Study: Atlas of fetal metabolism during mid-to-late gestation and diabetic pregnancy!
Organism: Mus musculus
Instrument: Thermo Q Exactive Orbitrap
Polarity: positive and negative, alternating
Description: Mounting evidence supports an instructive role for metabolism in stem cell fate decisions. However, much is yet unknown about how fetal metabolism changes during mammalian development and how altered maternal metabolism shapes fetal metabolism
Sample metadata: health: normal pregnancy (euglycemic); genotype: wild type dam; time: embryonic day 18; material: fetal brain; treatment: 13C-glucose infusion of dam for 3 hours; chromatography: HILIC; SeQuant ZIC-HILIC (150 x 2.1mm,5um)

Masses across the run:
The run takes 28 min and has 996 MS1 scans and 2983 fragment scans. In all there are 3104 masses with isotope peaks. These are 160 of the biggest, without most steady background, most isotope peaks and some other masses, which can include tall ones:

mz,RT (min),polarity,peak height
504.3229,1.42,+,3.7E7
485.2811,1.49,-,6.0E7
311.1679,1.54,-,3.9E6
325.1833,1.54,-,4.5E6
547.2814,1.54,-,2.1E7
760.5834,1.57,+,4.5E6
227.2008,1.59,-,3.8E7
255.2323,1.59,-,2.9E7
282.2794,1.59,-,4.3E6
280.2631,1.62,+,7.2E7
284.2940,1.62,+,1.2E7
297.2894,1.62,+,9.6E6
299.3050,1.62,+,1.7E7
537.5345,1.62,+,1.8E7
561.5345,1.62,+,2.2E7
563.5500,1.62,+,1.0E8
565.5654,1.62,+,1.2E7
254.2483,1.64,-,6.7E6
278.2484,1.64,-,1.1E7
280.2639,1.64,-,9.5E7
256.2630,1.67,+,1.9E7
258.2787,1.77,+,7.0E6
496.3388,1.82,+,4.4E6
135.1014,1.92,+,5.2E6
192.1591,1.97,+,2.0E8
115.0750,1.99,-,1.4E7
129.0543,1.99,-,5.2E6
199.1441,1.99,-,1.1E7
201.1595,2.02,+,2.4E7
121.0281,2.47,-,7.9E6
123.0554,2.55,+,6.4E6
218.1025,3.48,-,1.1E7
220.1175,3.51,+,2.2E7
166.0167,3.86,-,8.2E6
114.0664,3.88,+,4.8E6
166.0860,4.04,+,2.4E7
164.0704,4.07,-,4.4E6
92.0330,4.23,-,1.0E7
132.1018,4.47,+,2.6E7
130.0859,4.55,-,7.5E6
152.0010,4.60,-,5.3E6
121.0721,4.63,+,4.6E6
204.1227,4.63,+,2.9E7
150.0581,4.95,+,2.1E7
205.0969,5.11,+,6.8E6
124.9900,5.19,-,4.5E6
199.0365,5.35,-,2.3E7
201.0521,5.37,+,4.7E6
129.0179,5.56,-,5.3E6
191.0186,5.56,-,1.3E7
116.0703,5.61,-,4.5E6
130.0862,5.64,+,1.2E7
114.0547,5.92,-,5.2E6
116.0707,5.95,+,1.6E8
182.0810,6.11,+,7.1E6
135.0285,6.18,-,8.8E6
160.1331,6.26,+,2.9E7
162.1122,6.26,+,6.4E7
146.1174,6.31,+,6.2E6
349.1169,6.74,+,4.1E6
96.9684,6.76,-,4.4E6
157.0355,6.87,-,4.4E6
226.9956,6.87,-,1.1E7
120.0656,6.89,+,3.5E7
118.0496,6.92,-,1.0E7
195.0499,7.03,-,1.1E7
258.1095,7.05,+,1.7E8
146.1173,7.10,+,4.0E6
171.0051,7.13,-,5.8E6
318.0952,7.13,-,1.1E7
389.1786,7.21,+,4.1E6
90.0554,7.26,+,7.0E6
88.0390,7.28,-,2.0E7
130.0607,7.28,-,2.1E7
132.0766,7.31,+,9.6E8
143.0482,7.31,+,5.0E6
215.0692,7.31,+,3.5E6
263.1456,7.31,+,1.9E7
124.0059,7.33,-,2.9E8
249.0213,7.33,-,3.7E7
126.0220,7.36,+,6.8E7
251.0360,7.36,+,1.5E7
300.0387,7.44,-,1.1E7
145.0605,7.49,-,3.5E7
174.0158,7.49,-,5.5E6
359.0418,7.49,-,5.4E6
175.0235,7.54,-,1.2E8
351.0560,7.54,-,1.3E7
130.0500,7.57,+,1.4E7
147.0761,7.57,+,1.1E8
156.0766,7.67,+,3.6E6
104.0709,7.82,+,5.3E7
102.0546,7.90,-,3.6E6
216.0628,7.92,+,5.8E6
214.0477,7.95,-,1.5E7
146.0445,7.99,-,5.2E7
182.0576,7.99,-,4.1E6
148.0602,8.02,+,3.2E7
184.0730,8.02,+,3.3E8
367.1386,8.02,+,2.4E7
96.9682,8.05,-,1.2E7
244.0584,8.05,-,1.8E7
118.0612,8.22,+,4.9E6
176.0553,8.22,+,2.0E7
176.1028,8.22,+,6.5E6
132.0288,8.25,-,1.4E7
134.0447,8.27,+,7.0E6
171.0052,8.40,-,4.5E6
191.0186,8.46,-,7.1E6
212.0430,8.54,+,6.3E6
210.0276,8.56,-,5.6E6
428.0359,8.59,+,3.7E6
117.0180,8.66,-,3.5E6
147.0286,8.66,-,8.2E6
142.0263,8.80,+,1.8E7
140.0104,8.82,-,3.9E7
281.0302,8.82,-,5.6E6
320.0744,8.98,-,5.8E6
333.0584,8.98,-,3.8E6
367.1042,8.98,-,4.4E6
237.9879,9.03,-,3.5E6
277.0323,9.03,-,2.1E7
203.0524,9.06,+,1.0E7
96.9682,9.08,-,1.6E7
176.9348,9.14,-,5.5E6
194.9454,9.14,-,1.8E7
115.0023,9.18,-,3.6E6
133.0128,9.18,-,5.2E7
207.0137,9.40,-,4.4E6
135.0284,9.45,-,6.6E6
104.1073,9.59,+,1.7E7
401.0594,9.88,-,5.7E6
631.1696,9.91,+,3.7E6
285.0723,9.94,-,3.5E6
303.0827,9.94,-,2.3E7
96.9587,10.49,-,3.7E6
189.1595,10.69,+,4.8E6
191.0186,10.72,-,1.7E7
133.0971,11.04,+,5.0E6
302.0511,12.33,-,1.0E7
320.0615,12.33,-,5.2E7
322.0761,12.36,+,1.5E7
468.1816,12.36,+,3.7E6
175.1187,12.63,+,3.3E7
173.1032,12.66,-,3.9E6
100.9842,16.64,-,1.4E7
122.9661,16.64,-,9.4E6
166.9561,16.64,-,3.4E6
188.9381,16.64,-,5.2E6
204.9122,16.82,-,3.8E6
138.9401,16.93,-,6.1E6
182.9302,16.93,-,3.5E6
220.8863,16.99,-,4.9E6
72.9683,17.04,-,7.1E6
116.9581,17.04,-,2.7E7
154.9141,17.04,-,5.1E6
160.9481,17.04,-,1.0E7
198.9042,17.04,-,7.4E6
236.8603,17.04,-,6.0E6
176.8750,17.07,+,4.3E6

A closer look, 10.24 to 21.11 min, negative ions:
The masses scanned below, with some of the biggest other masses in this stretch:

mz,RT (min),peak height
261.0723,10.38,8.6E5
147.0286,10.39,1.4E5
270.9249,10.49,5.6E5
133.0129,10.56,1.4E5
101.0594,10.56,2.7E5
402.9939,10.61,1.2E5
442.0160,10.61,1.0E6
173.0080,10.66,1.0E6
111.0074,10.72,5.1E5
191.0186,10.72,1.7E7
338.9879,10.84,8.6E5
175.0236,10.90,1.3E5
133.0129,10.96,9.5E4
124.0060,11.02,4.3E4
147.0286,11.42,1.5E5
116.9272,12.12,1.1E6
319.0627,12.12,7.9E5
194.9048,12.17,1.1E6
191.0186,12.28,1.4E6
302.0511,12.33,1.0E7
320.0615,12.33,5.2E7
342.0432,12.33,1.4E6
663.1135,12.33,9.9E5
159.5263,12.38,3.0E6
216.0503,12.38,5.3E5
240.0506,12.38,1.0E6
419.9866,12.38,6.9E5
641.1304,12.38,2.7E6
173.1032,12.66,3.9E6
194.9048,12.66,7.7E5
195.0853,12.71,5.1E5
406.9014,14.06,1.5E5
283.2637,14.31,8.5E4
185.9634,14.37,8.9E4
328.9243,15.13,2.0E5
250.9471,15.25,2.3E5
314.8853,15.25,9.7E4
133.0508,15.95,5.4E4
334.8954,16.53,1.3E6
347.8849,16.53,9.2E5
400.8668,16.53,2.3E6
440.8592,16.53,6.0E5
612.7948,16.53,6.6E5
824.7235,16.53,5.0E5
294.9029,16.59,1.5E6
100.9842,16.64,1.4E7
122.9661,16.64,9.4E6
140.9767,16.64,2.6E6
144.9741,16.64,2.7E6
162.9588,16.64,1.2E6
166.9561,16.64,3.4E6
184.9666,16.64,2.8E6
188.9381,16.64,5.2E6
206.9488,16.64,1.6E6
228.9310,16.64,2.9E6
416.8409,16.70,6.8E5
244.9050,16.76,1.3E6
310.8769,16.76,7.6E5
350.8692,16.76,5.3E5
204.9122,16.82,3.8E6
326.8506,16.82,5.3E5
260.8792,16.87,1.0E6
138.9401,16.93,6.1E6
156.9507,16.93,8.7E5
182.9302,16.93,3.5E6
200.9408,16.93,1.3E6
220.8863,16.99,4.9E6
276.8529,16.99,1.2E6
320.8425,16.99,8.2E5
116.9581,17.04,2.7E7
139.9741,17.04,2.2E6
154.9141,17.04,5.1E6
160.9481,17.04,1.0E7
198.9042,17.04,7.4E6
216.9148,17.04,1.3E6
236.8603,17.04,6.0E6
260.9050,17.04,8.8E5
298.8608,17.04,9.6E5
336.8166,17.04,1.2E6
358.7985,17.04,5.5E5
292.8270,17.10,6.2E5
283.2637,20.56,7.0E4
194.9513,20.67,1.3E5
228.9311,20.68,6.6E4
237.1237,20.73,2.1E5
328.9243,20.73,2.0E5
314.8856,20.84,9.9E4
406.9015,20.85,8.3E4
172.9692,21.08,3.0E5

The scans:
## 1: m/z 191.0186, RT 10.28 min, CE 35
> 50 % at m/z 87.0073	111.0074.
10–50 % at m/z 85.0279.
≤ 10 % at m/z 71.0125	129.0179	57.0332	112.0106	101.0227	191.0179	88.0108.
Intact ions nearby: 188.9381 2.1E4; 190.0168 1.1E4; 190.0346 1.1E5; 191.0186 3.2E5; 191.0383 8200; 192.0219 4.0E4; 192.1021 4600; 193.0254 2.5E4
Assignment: Likely formula C6H8O7 ([M-H]-, ion C6H7O7-).

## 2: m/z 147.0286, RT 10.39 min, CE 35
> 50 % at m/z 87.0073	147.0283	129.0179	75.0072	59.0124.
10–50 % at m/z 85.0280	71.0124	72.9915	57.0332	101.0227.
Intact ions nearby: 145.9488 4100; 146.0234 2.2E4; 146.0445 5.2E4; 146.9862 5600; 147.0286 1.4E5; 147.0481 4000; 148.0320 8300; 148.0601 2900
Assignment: Losses from the precursor: H2O to 129.0179, CH2O2 to 101.0227, C2H4O2 to 87.0073.

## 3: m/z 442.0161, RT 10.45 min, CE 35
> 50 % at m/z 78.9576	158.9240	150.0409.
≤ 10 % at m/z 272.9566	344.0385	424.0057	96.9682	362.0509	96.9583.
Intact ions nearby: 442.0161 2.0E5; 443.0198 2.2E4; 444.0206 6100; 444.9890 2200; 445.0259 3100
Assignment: [M-H]- of C10H15N5O11P2, probably Guanosine diphosphate, Nc1nc(=O)c2ncn(C3OC(COP(=O)(O)OP(=O)(O)O)C(O)C3O)c2[nH]1.

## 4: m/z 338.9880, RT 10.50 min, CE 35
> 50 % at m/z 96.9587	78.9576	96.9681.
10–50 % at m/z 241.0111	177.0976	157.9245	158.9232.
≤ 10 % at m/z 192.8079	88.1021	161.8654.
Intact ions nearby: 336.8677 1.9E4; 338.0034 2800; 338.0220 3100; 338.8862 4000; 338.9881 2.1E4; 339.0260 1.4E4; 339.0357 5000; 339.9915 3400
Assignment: Ion formula C6H13O12P2-; adduct and structure open. Much of the strong signal is not assigned to this ion. The spectrum may be mixed.

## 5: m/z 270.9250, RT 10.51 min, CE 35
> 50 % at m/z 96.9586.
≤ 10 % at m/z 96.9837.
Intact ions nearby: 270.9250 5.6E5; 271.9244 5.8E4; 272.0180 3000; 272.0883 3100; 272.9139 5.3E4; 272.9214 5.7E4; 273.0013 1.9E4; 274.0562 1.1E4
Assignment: Likely inorganic or metal-containing ion. Estimated probability 0.80.

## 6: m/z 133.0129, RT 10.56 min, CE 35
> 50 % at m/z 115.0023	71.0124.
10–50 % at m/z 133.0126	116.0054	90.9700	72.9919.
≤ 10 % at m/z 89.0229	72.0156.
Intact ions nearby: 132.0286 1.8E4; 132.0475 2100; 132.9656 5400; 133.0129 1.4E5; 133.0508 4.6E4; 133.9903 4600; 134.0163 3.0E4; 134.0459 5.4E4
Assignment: Losses from the precursor: H2O to 115.0023, C2H4O2 to 72.9919.

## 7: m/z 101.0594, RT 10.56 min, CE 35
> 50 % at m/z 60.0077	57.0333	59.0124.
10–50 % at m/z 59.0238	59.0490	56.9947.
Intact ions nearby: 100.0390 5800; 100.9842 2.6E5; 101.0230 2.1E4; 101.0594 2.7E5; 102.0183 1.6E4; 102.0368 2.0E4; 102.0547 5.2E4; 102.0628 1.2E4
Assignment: Losses from the precursor: C3H6 to 59.0124. The spectrum may be mixed.

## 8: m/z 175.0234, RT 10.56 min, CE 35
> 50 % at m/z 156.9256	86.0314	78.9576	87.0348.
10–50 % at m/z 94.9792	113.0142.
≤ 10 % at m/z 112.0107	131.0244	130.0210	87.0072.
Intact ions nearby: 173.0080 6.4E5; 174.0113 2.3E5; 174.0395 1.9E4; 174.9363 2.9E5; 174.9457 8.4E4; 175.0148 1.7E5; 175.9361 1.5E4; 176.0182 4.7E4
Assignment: Ion formula probably C6H7O6-. This spectrum alone may not be enough to confirm it. Much of the strong signal is not assigned to this ion. The spectrum may be mixed.

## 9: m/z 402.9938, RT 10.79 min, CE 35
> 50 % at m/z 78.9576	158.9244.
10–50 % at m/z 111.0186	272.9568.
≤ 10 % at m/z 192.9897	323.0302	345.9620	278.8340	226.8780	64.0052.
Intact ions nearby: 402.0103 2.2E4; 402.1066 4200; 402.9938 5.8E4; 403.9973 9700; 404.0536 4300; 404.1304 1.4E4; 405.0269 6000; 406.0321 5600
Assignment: Ion formula C9H13N2O12P2-; adduct and structure open.

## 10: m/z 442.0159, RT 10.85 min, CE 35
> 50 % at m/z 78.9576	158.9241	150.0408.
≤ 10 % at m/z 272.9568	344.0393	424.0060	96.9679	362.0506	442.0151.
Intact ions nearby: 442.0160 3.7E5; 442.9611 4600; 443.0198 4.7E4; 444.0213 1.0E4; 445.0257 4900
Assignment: [M-H]- of C10H15N5O11P2, probably Guanosine diphosphate, Nc1nc(=O)c2ncn(C3OC(COP(=O)(O)OP(=O)(O)O)C(O)C3O)c2[nH]1.

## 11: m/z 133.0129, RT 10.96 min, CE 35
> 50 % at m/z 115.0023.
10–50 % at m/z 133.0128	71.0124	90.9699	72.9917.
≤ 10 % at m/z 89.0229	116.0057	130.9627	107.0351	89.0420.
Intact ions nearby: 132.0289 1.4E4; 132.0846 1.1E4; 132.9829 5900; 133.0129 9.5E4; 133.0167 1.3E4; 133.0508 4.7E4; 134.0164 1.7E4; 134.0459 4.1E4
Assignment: Losses from the precursor: H2O to 115.0023, C2H4O2 to 72.9917.

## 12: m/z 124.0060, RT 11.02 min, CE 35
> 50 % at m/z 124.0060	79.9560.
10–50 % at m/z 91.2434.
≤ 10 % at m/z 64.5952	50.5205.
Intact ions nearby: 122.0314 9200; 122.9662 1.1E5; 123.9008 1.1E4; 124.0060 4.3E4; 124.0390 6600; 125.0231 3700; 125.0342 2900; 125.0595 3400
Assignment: Likely inorganic or metal-containing ion. This scan alone may not settle the call. Estimated probability 0.73.

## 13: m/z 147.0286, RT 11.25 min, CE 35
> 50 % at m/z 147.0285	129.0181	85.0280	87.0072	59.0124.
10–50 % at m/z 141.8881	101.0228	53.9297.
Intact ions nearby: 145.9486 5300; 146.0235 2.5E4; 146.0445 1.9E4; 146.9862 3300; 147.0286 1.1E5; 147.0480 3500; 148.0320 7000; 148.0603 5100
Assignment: Losses from the precursor: H2O to 129.0181, CH2O2 to 101.0228, C2H4O2 to 87.0072.

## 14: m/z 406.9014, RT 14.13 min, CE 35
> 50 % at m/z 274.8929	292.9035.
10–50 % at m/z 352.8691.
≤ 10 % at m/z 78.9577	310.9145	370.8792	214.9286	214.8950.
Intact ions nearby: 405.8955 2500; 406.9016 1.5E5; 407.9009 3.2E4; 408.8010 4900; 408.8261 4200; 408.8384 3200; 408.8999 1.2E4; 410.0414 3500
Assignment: Likely inorganic or metal-containing ion. Estimated probability 0.80.

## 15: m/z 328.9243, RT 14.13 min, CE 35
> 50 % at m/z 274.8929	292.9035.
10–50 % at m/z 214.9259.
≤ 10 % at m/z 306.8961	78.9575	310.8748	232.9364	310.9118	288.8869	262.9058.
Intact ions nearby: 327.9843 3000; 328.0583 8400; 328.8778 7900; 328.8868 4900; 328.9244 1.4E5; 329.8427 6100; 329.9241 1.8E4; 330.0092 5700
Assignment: Likely inorganic or metal-containing ion. Estimated probability 0.80.

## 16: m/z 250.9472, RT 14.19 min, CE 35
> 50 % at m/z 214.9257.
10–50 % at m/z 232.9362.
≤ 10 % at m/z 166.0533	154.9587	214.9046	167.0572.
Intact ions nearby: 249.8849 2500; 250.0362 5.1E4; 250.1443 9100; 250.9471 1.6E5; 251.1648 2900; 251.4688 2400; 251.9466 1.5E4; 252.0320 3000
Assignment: Likely inorganic or metal-containing ion. Estimated probability 0.80.

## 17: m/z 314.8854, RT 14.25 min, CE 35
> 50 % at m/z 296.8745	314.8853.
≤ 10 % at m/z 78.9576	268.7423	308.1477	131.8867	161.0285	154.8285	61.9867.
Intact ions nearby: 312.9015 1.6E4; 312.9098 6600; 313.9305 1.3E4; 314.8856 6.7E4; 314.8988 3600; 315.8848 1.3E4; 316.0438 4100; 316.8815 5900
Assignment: Likely inorganic or metal-containing ion. This scan alone may not settle the call. Estimated probability 0.78.

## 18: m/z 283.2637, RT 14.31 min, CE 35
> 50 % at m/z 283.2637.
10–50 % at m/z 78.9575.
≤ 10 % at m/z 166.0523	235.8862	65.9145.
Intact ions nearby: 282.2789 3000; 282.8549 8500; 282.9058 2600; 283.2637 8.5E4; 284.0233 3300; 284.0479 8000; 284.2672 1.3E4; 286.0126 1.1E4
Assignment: Ion formula C18H35O2-; adduct and structure open.

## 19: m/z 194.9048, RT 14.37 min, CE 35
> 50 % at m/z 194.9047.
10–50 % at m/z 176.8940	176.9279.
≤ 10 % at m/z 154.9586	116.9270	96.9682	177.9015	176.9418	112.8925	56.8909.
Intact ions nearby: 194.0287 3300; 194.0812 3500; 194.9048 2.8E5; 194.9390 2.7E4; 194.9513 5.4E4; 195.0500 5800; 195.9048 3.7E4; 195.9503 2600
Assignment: Likely inorganic or metal-containing ion. Estimated probability 0.80.

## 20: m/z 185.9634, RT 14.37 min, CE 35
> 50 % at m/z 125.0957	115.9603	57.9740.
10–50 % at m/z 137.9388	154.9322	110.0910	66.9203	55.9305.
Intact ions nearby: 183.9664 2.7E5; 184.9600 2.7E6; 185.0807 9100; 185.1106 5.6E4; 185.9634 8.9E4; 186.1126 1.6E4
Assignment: Likely inorganic or metal-containing ion. Estimated probability 0.80.

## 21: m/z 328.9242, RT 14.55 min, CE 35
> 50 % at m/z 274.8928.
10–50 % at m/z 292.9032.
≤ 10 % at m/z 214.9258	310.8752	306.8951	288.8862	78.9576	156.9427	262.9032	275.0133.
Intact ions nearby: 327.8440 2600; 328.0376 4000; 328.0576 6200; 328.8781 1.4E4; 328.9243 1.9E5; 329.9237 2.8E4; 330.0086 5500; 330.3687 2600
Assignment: Likely inorganic or metal-containing ion. Estimated probability 0.80.

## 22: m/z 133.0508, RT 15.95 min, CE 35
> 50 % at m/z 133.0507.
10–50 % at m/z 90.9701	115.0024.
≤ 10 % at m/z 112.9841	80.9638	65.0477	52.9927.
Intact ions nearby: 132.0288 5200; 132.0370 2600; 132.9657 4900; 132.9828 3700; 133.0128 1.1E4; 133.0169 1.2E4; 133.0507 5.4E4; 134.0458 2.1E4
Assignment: Ion formula C5H9O4-; adduct and structure open. This scan alone may not settle the call.

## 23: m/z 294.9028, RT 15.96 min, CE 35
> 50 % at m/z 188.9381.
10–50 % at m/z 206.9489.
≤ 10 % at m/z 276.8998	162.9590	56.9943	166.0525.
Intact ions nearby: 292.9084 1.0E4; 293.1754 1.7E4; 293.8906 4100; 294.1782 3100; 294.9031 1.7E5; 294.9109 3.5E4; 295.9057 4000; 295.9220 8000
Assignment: Likely inorganic or metal-containing ion. Estimated probability 0.80.

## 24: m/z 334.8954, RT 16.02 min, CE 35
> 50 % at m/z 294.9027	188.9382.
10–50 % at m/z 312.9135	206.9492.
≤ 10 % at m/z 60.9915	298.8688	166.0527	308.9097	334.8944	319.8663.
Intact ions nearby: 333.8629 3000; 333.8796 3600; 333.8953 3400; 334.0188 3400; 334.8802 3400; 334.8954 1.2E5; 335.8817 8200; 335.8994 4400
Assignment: Likely inorganic or metal-containing ion. Estimated probability 0.80.

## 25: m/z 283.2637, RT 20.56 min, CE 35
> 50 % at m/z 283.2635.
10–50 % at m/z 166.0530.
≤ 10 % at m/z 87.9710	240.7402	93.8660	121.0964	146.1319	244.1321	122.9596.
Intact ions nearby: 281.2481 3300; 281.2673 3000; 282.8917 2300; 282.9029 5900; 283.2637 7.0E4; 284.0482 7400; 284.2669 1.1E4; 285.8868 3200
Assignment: Ion formula probably C18H35O2-.

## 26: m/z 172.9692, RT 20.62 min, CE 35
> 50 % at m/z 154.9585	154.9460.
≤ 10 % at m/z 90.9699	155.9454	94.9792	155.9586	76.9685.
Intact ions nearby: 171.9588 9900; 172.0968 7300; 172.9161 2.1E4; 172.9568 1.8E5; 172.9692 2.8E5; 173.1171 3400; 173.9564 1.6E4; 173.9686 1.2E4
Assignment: Likely inorganic or metal-containing ion. Estimated probability 0.80.

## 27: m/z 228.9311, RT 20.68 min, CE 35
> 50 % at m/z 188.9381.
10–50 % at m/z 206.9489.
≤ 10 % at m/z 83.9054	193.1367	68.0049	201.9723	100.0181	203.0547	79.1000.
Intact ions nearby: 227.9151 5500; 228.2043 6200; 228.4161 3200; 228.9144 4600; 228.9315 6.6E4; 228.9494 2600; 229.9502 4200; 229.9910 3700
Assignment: Likely inorganic or metal-containing ion. This scan alone may not settle the call. Estimated probability 0.78.

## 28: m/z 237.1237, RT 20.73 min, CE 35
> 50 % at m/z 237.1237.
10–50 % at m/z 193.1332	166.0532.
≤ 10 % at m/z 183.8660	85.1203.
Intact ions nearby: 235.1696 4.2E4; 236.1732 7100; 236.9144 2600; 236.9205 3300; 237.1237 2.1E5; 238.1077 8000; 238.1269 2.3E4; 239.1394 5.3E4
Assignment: Ion formula probably C12H17N2O3-. This scan alone may not settle the call.

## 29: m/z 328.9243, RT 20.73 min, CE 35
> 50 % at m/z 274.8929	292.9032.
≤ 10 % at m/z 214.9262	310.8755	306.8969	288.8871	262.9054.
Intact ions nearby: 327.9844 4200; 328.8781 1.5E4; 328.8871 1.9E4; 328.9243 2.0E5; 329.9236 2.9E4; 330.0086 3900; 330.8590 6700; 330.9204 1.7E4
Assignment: Likely inorganic or metal-containing ion. Estimated probability 0.80.

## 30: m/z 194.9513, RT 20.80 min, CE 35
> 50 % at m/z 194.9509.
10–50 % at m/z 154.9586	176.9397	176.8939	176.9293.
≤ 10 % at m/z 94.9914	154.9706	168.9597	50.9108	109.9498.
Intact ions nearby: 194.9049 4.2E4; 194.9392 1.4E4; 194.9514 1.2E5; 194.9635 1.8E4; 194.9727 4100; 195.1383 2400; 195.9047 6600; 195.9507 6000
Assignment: Likely inorganic or metal-containing ion. Estimated probability 0.80.

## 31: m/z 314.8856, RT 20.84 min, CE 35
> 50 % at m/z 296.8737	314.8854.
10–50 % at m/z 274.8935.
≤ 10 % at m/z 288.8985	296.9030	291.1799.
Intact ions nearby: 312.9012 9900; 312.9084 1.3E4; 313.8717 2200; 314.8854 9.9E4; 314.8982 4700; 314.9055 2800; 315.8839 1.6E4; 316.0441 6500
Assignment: Likely inorganic or metal-containing ion. This scan alone may not settle the call. Estimated probability 0.78.

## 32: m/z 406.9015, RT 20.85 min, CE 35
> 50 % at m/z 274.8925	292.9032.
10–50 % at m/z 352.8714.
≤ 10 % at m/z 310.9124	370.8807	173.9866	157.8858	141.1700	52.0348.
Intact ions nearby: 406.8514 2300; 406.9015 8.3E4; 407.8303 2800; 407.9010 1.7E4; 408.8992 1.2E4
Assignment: Likely inorganic or metal-containing ion. Estimated probability 0.80.

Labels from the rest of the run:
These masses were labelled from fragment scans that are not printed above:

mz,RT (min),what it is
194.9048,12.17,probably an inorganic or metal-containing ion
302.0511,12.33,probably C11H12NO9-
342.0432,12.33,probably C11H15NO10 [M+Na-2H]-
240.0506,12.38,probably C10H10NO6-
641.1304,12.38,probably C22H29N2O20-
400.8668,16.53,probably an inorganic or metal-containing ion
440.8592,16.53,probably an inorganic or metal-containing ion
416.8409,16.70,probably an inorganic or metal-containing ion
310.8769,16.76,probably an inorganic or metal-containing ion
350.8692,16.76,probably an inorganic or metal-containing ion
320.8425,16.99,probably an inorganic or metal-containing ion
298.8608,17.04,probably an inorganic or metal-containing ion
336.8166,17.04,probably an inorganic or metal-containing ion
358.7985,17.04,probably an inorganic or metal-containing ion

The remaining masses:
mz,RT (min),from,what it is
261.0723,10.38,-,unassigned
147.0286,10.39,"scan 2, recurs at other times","unassigned (perhaps background, or a peak's tail)"
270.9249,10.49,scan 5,probably an inorganic or metal-containing ion
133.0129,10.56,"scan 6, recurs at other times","unassigned (perhaps background, or a peak's tail)"
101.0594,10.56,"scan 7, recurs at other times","unassigned (perhaps background, or a peak's tail)"
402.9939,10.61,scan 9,probably C9H13N2O12P2-
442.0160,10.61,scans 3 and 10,"likely Guanosine diphosphate, C10H15N5O11P2 [M-H]-"
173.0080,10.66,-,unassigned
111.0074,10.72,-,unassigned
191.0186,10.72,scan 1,probably C6H8O7 [M-H]-
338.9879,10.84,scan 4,probably C6H13O12P2- (the spectrum may be mixed)
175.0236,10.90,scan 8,tentatively C6H7O6- (the spectrum may be mixed)
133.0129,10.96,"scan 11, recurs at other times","unassigned (perhaps background, or a peak's tail)"
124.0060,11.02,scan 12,probably an inorganic or metal-containing ion
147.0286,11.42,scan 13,unassigned
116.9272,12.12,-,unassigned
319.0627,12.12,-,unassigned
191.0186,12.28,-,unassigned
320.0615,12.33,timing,probably [M-H]- of the molecule that gives 342.0432 (C11H15NO10)
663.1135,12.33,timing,probably [2M+Na-2H]- of the molecule that gives 342.0432 (C11H15NO10)
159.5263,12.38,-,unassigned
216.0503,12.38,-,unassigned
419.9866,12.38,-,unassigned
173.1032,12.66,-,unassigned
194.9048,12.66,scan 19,probably an inorganic or metal-containing ion
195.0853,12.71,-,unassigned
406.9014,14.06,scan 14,probably an inorganic or metal-containing ion
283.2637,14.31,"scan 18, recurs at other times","probably C18H35O2- (perhaps background, or a peak's tail)"
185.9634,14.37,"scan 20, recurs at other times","probably an inorganic or metal-containing ion (perhaps background, or a peak's tail)"
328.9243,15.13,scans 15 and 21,probably an inorganic or metal-containing ion
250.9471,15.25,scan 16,probably an inorganic or metal-containing ion
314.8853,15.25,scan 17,probably an inorganic or metal-containing ion
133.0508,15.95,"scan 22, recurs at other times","probably C5H9O4- (perhaps background, or a peak's tail)"
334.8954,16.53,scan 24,probably an inorganic or metal-containing ion
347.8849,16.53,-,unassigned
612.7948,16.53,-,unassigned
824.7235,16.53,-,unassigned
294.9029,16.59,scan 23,probably an inorganic or metal-containing ion
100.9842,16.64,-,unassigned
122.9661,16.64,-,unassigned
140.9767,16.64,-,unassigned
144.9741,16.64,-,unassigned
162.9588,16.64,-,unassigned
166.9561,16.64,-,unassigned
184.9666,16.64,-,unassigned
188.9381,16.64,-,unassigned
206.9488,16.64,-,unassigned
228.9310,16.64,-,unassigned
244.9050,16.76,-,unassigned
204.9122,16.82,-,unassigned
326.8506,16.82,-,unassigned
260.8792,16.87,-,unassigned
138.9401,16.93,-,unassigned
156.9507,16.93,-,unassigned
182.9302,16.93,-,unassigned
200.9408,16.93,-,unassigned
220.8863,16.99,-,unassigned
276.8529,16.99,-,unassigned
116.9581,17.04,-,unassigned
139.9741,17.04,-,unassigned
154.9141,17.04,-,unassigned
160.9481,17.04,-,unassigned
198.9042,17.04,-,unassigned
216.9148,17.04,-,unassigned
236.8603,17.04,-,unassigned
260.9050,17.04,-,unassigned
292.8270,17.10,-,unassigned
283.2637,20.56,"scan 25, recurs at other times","tentatively C18H35O2- (perhaps background, or a peak's tail)"
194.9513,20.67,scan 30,probably an inorganic or metal-containing ion
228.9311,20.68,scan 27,probably an inorganic or metal-containing ion
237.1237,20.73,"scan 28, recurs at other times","tentatively C12H17N2O3- (perhaps background, or a peak's tail)"
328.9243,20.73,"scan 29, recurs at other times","probably an inorganic or metal-containing ion (perhaps background, or a peak's tail)"
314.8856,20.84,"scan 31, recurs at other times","probably an inorganic or metal-containing ion (perhaps background, or a peak's tail)"
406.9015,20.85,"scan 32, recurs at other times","probably an inorganic or metal-containing ion (perhaps background, or a peak's tail)"
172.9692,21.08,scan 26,probably an inorganic or metal-containing ion

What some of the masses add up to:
- At 12.33 min, 3 masses probably come from one molecule, C11H15NO10: 342.0432 [M+Na-2H]-, 320.0615 [M-H]- and 663.1135 [2M+Na-2H]-.